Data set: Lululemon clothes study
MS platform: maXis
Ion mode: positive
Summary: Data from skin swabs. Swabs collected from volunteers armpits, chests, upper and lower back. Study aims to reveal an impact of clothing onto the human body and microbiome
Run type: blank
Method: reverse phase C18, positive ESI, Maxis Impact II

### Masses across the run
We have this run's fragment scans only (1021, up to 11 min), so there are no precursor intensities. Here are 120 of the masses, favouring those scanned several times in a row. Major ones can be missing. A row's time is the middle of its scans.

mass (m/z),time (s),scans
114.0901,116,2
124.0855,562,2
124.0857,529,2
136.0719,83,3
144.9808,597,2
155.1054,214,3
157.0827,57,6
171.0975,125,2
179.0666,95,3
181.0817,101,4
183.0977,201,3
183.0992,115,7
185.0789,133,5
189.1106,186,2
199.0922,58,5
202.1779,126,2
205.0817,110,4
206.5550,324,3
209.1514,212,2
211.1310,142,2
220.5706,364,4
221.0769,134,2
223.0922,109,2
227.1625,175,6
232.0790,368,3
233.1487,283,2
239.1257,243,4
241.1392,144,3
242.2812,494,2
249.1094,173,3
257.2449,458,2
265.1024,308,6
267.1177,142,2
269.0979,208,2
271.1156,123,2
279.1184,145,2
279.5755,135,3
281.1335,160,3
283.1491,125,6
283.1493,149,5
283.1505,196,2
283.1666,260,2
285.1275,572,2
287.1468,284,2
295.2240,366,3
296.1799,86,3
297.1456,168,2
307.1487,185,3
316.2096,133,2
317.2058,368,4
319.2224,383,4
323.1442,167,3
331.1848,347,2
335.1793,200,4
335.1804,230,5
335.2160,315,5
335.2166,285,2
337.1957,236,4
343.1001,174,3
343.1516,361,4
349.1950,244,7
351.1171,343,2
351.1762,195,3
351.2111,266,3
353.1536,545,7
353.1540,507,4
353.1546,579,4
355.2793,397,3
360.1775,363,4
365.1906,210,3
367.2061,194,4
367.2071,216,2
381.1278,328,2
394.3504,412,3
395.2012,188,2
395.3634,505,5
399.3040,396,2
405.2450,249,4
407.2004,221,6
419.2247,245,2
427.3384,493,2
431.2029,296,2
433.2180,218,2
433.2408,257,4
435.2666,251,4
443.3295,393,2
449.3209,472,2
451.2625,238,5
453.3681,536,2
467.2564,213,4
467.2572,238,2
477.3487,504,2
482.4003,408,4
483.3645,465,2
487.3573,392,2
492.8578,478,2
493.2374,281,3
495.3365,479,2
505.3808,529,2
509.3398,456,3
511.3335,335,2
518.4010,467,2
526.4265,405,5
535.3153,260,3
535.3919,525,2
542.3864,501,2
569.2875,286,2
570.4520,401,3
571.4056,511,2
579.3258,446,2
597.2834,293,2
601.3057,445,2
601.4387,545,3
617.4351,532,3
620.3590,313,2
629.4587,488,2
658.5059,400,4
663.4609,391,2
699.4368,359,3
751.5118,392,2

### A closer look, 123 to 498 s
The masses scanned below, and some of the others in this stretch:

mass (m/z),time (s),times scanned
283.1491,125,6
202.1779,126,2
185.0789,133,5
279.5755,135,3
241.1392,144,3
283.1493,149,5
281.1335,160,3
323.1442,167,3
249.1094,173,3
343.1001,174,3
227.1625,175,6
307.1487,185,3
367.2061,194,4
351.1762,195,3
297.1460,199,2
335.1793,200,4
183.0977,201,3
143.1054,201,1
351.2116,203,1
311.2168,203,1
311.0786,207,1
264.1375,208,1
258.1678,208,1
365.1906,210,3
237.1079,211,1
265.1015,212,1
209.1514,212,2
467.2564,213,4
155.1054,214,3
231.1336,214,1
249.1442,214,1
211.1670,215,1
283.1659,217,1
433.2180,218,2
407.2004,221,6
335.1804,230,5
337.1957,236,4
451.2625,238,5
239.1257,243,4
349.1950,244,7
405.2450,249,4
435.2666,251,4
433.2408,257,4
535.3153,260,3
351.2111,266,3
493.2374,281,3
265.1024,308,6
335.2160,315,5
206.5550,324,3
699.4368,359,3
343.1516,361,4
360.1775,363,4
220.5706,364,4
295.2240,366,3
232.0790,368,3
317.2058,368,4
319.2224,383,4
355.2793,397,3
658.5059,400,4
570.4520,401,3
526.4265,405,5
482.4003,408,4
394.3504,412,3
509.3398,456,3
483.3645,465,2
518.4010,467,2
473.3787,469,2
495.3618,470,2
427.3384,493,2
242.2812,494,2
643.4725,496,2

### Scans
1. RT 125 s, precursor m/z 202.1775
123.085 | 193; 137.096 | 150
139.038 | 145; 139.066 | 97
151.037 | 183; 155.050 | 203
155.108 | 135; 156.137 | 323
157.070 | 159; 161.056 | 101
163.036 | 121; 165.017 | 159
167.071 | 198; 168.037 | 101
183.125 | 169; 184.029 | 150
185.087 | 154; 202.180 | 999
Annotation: Ion formula probably C11H24NO2+. This scan alone may not settle the call. Much of the strong signal is not assigned to this ion.

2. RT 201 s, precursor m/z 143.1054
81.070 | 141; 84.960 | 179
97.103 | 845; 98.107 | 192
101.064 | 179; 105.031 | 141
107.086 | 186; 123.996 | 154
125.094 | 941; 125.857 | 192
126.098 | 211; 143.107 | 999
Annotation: C8H15O2+; most likely C8H14O2 as [M+H]+. No structure assigned. Class: Lactones. This scan alone may not settle the call.
Candidates for C8H14O2 [M+H]+, with the chance of each:
  31% CCCC1CCCC(=O)O1
  10% gamma-Octanolactone, CCCCC1CCC(=O)O1
  59% not listed
Fragment ions:
  81.070 C6H9+ loss of C2H6O2
  97.103 C7H13+ loss of CH2O2
  107.086 C8H11+ loss of 2 H2O
  125.094 C8H13O+ loss of H2O
  143.107 C8H15O2+ precursor

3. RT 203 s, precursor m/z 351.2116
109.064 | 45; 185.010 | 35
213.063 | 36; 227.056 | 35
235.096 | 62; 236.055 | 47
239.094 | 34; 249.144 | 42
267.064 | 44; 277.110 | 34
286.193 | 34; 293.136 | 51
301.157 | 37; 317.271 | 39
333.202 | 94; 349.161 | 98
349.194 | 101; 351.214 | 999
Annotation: Ion formula probably C18H32NaO5+. The call may need more than this one scan.

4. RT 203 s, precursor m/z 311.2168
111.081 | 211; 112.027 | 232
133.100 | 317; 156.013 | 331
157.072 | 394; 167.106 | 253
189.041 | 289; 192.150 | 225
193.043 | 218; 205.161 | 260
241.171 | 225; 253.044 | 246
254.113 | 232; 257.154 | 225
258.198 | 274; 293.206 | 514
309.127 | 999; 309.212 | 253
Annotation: Losses from the precursor: H2O to 293.206.

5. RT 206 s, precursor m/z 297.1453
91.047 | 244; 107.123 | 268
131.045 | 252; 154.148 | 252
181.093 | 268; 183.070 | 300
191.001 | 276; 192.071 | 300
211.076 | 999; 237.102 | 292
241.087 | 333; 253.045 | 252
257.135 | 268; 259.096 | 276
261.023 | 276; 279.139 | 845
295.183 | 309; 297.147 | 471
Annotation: Ion formula probably C19H21O3+. This scan alone may not settle the call. Much of the strong signal is not assigned to this ion.

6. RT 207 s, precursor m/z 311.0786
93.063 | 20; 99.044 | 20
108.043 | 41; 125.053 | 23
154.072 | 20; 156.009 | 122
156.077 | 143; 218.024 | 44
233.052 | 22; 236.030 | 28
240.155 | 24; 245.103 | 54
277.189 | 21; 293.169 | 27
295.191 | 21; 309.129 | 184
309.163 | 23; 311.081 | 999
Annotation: Ion formula probably C12H15N4O4S+. Class: Benzene and substituted derivatives.
Fragment ions:
  99.044 C5H7O2+
  156.077 C6H10N3O2+
  218.024 C6H8N3O4S+ loss of C6H7N
  233.052 C10H9N4OS+ loss of C2H6O3
  245.103 C12H13N4O2+ loss of H2O2S
  311.081 C12H15N4O4S+ precursor

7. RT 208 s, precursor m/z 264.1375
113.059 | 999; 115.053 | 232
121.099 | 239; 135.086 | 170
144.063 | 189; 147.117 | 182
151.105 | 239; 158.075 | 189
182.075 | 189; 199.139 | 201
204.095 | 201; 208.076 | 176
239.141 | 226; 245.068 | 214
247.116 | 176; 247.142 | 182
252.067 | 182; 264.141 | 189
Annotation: Ion formula probably C16H19NNaO+. This ion alone may not settle the call. Much of the strong signal is not assigned to this ion.

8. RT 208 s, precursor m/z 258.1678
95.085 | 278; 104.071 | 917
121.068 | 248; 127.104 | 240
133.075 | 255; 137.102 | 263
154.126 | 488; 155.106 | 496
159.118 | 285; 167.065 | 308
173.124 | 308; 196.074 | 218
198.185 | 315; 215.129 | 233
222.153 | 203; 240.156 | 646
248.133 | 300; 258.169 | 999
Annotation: Ion formula probably C13H24NO4+. This scan alone may not settle the call.

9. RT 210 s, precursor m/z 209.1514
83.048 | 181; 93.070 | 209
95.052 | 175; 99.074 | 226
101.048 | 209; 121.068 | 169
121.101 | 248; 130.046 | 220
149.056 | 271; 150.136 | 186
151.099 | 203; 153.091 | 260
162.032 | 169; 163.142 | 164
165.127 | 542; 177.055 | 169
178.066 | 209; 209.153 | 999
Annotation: Ion formula probably C13H21O2+. Much of the strong signal is not assigned to this ion.

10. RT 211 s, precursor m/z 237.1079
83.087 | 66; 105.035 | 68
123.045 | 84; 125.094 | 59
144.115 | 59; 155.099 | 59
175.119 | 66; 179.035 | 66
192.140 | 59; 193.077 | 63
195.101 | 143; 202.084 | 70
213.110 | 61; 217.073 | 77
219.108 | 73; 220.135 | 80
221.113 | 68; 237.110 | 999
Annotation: Ion formula probably C11H18NaO4+. This ion alone may not settle the call.

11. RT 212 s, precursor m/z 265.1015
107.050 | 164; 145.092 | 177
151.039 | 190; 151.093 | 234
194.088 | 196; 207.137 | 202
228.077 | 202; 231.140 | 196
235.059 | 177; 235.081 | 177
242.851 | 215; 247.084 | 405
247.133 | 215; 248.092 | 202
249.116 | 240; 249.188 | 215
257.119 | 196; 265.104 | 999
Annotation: Ion formula probably C12H18NaO5+. This ion alone may not settle the call. Much of the strong signal is not assigned to this ion.

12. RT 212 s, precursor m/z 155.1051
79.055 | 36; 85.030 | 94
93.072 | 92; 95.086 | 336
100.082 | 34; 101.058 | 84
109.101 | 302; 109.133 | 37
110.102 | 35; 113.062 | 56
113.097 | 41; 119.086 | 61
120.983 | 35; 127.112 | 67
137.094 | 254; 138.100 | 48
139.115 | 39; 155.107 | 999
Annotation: C9H15O2+; most likely C9H14O2 as [M+H]+. No structure assigned. This scan alone may not settle the call.
Candidates for C9H14O2 [M+H]+, with the chance of each:
  13% 5-pent-1-enyloxolan-2-one, CCCC=CC1CCC(=O)O1
  4% 5-(3-methylbut-1-enyl)oxolan-2-one, CC(C)C=CC1CCC(=O)O1
  83% not listed
Fragment ions:
  79.055 C6H7+ loss of C3H8O2
  85.030 C4H5O2+ loss of C5H10
  95.086 C7H11+ loss of C2H4O2
  109.101 C8H13+ loss of CH2O2
  113.062 C6H9O2+ loss of C3H6
  113.097 C7H13O+ loss of C2H2O
  119.086 C9H11+ loss of 2 H2O
  127.112 C8H15O+ loss of CO
  155.107 C9H15O2+ precursor

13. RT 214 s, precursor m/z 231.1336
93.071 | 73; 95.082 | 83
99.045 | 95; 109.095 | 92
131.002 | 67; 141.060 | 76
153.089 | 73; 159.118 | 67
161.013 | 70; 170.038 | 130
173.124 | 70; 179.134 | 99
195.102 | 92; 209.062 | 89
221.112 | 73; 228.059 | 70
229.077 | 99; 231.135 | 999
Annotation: The ion is C13H20NaO2+. This ion alone may not settle the call.

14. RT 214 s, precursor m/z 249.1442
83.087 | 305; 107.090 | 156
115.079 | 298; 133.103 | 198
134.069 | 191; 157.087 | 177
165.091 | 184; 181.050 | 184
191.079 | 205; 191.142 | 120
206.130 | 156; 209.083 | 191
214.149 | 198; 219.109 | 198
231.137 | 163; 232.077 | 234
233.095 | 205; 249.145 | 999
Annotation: Ion formula probably C13H22NaO3+. This ion alone may not settle the call.

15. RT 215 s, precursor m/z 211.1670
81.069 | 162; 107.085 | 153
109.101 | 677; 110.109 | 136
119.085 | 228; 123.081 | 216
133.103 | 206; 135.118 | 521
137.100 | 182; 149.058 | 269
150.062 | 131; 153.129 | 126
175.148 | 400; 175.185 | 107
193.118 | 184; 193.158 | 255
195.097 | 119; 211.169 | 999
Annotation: C13H23O2+; most likely C13H22O2 as [M+H]+. No structure assigned.
Fragment ions:
  81.069 C6H9+
  107.085 C8H11+
  109.101 C8H13+
  123.081 C8H11O+ loss of C5H12O
  133.103 C10H13+
  135.118 C10H15+ loss of C3H8O2
  153.129 C10H17O+ loss of C3H6O
  175.148 C13H19+ loss of 2 H2O
  193.158 C13H21O+ loss of H2O
  211.169 C13H23O2+ precursor

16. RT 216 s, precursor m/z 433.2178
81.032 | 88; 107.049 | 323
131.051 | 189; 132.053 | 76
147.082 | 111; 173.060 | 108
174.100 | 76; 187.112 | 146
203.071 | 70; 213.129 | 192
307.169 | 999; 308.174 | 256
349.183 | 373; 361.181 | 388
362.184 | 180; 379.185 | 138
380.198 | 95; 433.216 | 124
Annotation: C24H33O7+; most likely C24H32O7 as [M+H]+. No structure assigned. This scan alone may not settle the call.
Fragment ions:
  81.032 C5H5O+
  107.049 C7H7O+
  131.051 C9H7O+
  147.082 C10H11O+
  173.060 C11H9O2+
  187.112 C13H15O+
  203.071 C12H11O3+
  213.129 C15H17O+
  307.169 C21H23O2+
  349.183 C23H25O3+
  361.181 C24H25O3+

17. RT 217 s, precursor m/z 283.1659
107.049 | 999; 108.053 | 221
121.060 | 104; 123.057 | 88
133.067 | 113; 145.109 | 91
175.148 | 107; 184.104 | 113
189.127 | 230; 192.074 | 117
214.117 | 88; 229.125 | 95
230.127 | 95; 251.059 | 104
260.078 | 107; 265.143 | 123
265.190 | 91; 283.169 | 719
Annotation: C19H23O2+; most likely C19H22O2 as [M+H]+. No structure assigned. This scan alone may not settle the call.
Fragment ions:
  107.049 C7H7O+
  175.148 C13H19+
  189.127 C13H17O+ loss of C6H6O
  283.169 C19H23O2+ precursor

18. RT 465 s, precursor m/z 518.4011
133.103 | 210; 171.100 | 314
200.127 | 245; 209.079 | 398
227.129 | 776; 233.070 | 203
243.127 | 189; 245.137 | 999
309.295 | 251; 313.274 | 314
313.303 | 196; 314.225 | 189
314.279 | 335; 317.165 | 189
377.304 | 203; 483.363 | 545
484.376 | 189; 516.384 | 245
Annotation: The ion is C28H56NO7+. Class: Glycerolipids. This scan alone may not settle the call.
Fragment ions:
  133.103 C10H13+
  200.127 C10H18NO3+
  209.079 C11H13O4+
  227.129 C12H19O4+
  245.137 C12H21O5+
  313.274 C19H37O3+
  483.363 C28H51O6+ loss of H2O + NH3

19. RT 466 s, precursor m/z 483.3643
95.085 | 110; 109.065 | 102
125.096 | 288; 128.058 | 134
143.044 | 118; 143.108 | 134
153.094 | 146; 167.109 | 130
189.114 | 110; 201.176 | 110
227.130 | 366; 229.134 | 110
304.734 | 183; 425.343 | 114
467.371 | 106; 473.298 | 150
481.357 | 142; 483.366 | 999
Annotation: Small ions: 143.044 C5H7N2O3+.

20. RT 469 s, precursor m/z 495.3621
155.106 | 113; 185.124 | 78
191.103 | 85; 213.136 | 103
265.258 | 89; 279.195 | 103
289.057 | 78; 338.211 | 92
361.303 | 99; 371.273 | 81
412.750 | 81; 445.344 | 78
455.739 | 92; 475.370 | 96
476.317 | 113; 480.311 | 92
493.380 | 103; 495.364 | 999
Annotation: The ion is C27H52NaO6+. This ion alone may not settle the call.

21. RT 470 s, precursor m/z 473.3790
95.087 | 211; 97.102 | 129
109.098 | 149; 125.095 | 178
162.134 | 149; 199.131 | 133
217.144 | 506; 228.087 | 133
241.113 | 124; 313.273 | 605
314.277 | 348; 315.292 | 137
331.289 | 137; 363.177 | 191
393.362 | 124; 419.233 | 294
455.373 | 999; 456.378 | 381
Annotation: Ion formula probably C27H53O6+.
Fragment ions:
  95.087 C7H11+
  97.102 C7H13+
  125.095 C8H13O+
  217.144 C11H21O4+
  313.273 C19H37O3+
  315.292 C19H39O3+
  455.373 C27H51O5+ loss of H2O

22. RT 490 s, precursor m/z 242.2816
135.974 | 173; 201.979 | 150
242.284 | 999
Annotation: Ion formula probably C16H36N+. This scan alone may not settle the call.

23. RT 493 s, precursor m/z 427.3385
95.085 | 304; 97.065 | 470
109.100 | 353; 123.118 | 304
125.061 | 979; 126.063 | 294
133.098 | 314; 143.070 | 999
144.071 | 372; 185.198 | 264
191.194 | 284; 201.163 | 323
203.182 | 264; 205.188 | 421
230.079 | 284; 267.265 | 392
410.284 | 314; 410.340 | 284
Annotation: Small ions: 123.118 C9H15+.

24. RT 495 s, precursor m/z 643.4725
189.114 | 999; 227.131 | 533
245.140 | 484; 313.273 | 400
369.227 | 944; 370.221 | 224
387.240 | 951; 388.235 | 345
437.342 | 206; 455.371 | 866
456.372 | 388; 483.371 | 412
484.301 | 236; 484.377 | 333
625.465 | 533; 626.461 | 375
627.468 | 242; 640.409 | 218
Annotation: Ion formula probably C36H67O9+.
Fragment ions:
  189.114 C9H17O4+
  245.140 C12H21O5+
  313.273 C19H37O3+
  369.227 C20H33O6+
  387.240 C20H35O7+
  455.371 C27H51O5+
  483.371 C28H51O6+
  625.465 C36H65O8+ loss of H2O

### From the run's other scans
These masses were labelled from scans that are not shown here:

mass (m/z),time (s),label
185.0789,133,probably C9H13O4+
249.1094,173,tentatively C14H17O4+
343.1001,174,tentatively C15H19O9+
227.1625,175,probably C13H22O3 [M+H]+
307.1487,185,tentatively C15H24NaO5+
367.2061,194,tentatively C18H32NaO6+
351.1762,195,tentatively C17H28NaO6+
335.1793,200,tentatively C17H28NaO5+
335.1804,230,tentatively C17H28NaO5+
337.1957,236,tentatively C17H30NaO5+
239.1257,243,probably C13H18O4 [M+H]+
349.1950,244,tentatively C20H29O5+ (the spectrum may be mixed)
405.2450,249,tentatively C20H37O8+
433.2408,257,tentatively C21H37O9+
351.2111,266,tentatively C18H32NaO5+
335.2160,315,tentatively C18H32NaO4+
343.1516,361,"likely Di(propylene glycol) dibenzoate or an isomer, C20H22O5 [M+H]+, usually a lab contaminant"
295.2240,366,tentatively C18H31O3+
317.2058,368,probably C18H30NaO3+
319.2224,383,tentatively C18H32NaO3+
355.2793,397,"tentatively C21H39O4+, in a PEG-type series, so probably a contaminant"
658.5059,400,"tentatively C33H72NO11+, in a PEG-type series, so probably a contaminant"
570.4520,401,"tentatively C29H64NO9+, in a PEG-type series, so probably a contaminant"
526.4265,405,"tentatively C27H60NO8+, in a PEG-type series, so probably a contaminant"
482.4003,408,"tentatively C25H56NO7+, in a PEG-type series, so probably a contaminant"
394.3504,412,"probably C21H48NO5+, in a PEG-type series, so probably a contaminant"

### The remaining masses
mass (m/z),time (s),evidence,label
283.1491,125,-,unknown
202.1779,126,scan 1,tentatively C11H24NO2+ (the spectrum may be mixed)
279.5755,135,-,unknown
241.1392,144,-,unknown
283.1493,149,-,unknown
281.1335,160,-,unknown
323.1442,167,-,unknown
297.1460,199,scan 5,tentatively C19H21O3+ (the spectrum may be mixed)
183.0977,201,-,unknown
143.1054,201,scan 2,probably C8H14O2 [M+H]+
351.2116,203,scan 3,tentatively C18H32NaO5+
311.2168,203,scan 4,unknown
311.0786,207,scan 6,tentatively C12H15N4O4S+
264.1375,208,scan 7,tentatively C16H19NNaO+ (the spectrum may be mixed)
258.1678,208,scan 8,tentatively C13H24NO4+
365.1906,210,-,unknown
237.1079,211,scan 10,tentatively C11H18NaO4+
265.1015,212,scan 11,tentatively C12H18NaO5+ (the spectrum may be mixed)
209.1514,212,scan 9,tentatively C13H21O2+ (the spectrum may be mixed)
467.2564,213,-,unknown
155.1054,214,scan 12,probably C9H14O2 [M+H]+
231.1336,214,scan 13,probably C13H20NaO2+
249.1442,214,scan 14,tentatively C13H22NaO3+
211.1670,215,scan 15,probably C13H22O2 [M+H]+
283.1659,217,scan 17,probably C19H22O2 [M+H]+
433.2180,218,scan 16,probably C24H32O7 [M+H]+
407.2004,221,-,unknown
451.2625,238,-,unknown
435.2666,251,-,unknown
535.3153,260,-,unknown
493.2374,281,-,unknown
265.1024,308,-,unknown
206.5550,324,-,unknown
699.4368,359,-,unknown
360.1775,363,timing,"probably [M+NH4]+ of the molecule that gives 343.1516 (likely Di(propylene glycol) dibenzoate or an isomer), usually a lab contaminant"
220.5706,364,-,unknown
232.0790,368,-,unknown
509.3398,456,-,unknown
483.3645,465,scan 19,unknown
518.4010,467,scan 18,probably C28H56NO7+
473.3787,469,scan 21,tentatively C27H53O6+
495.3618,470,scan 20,probably C27H52NaO6+
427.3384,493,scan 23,unknown
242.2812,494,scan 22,tentatively C16H36N+
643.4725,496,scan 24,tentatively C36H67O9+

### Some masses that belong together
- At 361 s, 2 masses probably come from one molecule, likely Di(propylene glycol) dibenzoate or an isomer (C20H22O5), usually a lab contaminant: 343.1516 [M+H]+ and 360.1775 [M+NH4]+.